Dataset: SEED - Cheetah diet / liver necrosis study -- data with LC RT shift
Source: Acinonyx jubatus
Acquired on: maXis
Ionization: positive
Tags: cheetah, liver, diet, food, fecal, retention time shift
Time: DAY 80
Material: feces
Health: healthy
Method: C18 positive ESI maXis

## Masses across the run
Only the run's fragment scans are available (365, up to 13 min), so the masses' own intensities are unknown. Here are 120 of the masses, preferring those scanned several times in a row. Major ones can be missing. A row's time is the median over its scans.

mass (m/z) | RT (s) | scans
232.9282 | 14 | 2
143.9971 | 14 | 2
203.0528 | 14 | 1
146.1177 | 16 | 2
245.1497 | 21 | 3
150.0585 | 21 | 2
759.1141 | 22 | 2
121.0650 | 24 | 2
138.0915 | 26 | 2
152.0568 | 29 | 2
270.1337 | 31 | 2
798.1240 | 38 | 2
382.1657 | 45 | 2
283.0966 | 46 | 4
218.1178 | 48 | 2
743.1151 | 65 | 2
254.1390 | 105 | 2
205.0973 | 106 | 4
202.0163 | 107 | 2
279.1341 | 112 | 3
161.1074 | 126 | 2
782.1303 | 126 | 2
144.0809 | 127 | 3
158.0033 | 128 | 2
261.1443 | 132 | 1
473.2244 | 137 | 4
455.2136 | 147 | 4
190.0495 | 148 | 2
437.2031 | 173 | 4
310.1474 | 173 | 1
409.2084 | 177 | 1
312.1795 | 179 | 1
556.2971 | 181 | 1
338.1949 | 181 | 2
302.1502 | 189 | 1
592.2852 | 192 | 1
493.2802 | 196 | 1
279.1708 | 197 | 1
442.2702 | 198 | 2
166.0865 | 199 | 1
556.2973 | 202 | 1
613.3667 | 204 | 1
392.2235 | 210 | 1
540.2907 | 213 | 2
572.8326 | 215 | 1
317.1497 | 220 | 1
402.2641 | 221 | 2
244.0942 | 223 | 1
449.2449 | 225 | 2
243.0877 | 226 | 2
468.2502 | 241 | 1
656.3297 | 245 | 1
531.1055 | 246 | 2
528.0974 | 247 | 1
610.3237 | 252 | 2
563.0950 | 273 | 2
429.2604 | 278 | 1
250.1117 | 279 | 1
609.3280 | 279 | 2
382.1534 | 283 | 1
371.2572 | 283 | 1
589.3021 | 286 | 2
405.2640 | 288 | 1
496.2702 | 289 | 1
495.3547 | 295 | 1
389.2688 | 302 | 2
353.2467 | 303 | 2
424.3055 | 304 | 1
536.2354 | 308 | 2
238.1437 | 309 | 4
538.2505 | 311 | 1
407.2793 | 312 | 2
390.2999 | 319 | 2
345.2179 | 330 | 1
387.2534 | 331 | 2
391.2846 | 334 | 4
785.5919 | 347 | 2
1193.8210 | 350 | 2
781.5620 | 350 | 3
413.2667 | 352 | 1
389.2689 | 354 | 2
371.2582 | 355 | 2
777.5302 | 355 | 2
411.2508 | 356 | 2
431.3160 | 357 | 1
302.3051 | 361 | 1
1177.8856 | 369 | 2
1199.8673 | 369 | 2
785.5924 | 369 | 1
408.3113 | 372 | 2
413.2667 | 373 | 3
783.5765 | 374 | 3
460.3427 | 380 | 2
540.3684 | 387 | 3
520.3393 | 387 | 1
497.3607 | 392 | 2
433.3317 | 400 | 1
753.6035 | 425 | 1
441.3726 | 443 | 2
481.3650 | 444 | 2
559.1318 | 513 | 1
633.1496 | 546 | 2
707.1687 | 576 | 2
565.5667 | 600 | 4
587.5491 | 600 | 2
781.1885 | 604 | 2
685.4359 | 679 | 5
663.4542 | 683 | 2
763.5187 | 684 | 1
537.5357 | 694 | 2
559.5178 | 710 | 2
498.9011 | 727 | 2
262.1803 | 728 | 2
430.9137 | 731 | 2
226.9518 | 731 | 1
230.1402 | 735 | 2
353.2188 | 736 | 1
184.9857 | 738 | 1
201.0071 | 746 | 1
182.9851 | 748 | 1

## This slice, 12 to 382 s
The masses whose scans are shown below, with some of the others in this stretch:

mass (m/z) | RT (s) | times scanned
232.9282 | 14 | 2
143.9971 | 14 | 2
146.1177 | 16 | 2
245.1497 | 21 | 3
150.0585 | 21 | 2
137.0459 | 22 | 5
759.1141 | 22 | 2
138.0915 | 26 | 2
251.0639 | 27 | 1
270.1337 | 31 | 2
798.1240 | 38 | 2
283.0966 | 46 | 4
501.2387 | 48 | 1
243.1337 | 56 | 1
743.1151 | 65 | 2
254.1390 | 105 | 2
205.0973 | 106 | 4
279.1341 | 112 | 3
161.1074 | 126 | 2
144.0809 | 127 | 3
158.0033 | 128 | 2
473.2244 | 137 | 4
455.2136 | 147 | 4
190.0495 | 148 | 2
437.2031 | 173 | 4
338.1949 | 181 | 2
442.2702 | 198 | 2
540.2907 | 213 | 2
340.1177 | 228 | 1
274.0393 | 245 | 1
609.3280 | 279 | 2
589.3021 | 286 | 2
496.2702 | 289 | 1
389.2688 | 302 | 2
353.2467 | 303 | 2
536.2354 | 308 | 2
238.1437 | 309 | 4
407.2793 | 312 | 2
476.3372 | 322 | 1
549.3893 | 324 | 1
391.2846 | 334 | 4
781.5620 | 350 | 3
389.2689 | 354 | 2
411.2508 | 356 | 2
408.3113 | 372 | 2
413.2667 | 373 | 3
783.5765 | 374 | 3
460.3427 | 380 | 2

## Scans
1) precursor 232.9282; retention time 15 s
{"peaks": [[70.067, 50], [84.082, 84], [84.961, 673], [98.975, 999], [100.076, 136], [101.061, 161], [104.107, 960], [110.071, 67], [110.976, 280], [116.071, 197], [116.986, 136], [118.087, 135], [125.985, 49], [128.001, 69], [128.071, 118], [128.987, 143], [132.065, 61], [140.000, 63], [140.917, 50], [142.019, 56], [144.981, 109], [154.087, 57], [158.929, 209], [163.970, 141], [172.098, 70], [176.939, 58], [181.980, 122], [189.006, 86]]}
Reads as inorganic or metal-containing ion. This scan alone may not settle the call. (p = 0.78)

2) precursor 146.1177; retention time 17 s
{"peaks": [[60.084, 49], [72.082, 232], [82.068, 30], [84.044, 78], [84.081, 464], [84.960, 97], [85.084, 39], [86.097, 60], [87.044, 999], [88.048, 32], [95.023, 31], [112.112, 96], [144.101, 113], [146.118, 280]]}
Neutral losses: C3H9N to 87.044. Assigned product ions: 87.044 C4H7O2+, 84.081 C5H10N+, 72.082 C4H10N+. [M]+ of C7H16NO2; best candidate, uncertain: Acetylcholine, CC(=O)OCC[N+](C)(C)C. (p = 0.56).
Candidates for C7H16NO2 [M]+, with the chance of each:
  Acetylcholine, CC(=O)OCC[N+](C)(C)C 0.56
  Deoxycarnitine, C[N+](C)(C)CCCC(=O)O 0.09
  other 0.35

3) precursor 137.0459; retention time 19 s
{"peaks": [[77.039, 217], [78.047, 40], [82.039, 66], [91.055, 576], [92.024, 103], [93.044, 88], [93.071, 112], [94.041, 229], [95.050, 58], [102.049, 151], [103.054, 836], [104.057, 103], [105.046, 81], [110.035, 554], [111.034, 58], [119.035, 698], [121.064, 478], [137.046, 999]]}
Neutral losses: H2O to 119.035, HCN to 110.035, HNCO to 94.041, CH3NO to 92.024. Assigned product ions: 119.035 C5H3N4+, 110.035 C4H4N3O+. Likely Hypoxanthine, Oc1ncnc2nc[nH]c12 (C5H4N4O, [M+H]+).

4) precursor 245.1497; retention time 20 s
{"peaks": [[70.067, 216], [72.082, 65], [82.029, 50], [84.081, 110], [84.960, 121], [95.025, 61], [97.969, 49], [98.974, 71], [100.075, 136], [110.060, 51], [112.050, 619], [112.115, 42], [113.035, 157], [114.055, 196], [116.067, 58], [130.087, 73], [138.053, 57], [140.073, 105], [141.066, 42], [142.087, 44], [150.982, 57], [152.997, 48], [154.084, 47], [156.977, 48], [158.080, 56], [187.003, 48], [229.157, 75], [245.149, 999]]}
The ion is C11H21N2O4+. This scan alone may not settle the call.

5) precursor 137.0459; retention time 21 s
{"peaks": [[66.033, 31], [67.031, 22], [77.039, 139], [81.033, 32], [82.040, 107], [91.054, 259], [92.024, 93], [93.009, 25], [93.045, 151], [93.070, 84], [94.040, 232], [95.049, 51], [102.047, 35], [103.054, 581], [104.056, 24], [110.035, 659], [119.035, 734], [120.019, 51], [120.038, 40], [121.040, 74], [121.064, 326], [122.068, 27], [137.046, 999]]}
Neutral losses: H2O to 119.035, HCN to 110.035, HNCO to 94.040, CH3NO to 92.024. Assigned product ions: 119.035 C5H3N4+, 110.035 C4H4N3O+, 94.040 C4H4N3+. Likely Hypoxanthine, Oc1ncnc2nc[nH]c12 (C5H4N4O, [M+H]+). (p = 0.82).
Candidates for C5H4N4O [M+H]+, with the chance of each:
  Hypoxanthine, Oc1ncnc2nc[nH]c12 0.82
  Allopurinol, Oc1ncnc2n[nH]cc12 0.05
  other 0.13

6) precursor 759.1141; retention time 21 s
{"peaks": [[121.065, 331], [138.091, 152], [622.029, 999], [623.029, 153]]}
Fragments with one fitting formula: 138.091 C8H12NO+, 121.065 C8H9O+.

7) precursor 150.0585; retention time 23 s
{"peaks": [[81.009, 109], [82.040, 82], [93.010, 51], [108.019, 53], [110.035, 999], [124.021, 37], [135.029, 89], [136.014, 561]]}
Best ion formula, uncertain: C5H12NO2S+. Much of the strong signal is not assigned to this ion.

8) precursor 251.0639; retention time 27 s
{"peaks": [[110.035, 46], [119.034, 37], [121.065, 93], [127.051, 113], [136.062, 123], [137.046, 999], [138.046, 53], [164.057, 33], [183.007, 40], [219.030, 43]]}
Fragments with one fitting formula: 127.051 C5H7N2O2+.

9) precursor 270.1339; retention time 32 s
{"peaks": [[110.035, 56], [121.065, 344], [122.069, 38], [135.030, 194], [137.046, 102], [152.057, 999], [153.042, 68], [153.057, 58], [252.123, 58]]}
The ion is C13H20NO5+. This scan alone may not settle the call. Much of the strong signal is not assigned to this ion.

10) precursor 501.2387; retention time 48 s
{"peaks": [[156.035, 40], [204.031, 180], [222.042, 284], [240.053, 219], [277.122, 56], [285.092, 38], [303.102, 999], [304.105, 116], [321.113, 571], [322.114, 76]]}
Ranked ion formulas (unconfirmed): C30H33N2O5+ 0.73. If right, neutral C30H32N2O5, [M+H]+. Assuming C30H33N2O5+: assigned ions: 321.113 C20H17O4+, 303.102 C20H15O3+, 277.122 C19H17O2+.

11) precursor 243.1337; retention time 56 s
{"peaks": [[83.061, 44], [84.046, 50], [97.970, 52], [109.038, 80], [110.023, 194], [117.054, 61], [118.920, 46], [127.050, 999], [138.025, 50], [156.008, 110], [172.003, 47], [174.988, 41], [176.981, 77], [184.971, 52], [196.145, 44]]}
Best ion formula, uncertain: C11H19N2O4+. This scan alone may not settle the call. (p = 0.89)

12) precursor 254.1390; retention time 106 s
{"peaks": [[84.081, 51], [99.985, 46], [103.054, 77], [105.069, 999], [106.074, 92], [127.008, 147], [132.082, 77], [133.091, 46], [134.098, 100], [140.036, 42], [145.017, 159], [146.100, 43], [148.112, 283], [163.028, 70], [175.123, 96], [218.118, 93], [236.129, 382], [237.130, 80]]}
Neutral losses: H2O to 236.129. Fragments with one fitting formula: 148.112 C10H14N+, 105.069 C8H9+, 103.054 C8H7+, 84.081 C5H10N+.

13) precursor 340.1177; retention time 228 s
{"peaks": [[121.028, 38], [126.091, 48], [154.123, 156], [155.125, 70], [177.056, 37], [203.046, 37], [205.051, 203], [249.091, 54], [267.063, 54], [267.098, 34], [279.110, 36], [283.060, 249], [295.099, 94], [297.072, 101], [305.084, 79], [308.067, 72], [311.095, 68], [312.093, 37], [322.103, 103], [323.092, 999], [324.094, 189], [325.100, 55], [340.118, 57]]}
Neutral losses: NH3 to 323.092. Ranked ion formulas (unconfirmed): C19H18NO5+ 0.59; C11H22N3O7S+ 0.39. Assuming C19H18NO5+: fragments: 323.092 C19H15O5+, 283.060 C16H11O5+, 249.091 C17H13O2+.

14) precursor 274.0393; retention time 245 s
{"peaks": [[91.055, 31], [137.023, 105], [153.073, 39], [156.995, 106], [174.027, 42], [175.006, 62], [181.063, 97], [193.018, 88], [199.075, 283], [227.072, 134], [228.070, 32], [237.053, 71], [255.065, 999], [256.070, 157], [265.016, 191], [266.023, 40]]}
Likely calcium adduct ion: CaC9H15N2O3Cl+. (p = 0.58)

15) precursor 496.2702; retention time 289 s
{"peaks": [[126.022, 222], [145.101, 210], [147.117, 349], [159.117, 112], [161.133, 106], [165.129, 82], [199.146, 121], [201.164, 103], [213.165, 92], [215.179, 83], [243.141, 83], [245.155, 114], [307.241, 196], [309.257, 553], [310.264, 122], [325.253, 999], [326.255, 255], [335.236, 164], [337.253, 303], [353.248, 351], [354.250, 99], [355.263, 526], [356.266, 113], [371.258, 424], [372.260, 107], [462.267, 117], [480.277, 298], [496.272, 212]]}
Fragments with one fitting formula: 161.133 C12H17+, 159.117 C12H15+, 147.117 C11H15+, 145.101 C11H13+.

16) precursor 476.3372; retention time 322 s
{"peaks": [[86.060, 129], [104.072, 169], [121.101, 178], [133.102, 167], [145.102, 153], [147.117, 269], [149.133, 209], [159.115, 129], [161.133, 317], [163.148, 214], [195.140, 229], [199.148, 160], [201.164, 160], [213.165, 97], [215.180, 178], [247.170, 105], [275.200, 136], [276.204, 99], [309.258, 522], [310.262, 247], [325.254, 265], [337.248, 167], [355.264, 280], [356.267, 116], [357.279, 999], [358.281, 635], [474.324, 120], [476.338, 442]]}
Fragments with one fitting formula: 163.148 C12H19+, 161.133 C12H17+, 149.133 C11H17+, 147.117 C11H15+, 121.101 C9H13+.

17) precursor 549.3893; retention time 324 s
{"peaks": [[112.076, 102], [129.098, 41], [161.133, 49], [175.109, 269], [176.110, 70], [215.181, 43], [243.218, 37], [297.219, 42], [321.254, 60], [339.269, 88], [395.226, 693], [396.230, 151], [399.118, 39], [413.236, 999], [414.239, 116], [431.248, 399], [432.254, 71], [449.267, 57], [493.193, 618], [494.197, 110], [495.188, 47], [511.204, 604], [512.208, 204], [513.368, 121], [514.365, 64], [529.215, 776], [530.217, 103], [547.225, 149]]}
Neutral losses: 2 H2O to 513.368. Fragments with one fitting formula: 112.076 C6H10NO+.

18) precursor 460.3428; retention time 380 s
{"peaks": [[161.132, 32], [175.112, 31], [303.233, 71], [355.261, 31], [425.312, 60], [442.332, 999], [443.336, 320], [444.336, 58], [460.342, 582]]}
Neutral losses: H2O to 442.332. Assigned product ions: 442.332 C28H44NO3+, 303.233 C20H31O2+. C28H46NO4+; most likely C28H45NO4 as [M+H]+. No structure assigned. (p = 0.80)

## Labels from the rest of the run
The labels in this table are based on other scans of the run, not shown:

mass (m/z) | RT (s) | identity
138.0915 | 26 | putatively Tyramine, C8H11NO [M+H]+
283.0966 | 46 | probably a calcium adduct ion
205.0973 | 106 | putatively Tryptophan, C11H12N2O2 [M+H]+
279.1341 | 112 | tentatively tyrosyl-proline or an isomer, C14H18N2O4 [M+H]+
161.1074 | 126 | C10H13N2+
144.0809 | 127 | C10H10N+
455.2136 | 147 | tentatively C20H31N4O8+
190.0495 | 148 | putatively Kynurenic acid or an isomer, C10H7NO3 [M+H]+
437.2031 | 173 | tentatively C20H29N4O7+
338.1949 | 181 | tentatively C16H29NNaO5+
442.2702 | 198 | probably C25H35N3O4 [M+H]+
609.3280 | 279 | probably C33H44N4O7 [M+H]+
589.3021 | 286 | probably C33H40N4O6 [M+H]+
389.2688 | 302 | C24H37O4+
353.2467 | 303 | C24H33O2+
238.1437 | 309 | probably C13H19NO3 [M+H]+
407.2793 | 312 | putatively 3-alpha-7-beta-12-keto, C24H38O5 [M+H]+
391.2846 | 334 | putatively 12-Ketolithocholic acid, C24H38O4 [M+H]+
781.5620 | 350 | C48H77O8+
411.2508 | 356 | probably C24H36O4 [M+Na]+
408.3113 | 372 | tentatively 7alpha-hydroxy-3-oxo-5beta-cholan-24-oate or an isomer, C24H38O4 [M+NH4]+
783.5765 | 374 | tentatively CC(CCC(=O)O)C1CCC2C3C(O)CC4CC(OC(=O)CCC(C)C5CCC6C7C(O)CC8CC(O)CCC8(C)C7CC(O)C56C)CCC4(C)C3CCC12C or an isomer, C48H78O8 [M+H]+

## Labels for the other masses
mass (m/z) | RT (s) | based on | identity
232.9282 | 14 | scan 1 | probably an inorganic or metal-containing ion
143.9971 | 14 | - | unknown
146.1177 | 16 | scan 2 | tentatively Acetylcholine, C7H16NO2 [M]+
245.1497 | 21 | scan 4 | probably C11H21N2O4+
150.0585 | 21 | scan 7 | tentatively C5H12NO2S+ (the spectrum may be mixed)
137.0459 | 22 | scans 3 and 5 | likely Hypoxanthine, C5H4N4O [M+H]+
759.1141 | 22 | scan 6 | unknown
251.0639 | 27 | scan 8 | unknown
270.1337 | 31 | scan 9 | probably C13H20NO5+ (the spectrum may be mixed)
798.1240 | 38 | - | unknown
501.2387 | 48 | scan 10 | unknown
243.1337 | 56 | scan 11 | tentatively C11H19N2O4+
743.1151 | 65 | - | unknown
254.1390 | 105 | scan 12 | unknown
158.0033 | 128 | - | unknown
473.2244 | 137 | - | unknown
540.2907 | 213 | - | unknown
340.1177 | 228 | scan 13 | unknown
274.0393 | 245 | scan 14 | probably a calcium adduct ion
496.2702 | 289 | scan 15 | unknown
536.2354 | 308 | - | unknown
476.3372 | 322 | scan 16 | unknown
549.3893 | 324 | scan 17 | unknown
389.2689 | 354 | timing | probably [M+H]+ of the molecule that gives 411.2508 (C24H36O4)
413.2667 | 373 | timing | probably [M+Na]+ of the molecule that gives 408.3113 (tentatively 7alpha-hydroxy-3-oxo-5beta-cholan-24-oate or an isomer)
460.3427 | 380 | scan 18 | probably C28H45NO4 [M+H]+

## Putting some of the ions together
- At 356 s, 2 masses probably come from one molecule, C24H36O4: 411.2508 [M+Na]+ and 389.2689 [M+H]+.
- At 372 s, 2 masses probably come from one molecule, tentatively 7alpha-hydroxy-3-oxo-5beta-cholan-24-oate or an isomer (C24H38O4): 408.3113 [M+NH4]+ and 413.2667 [M+Na]+.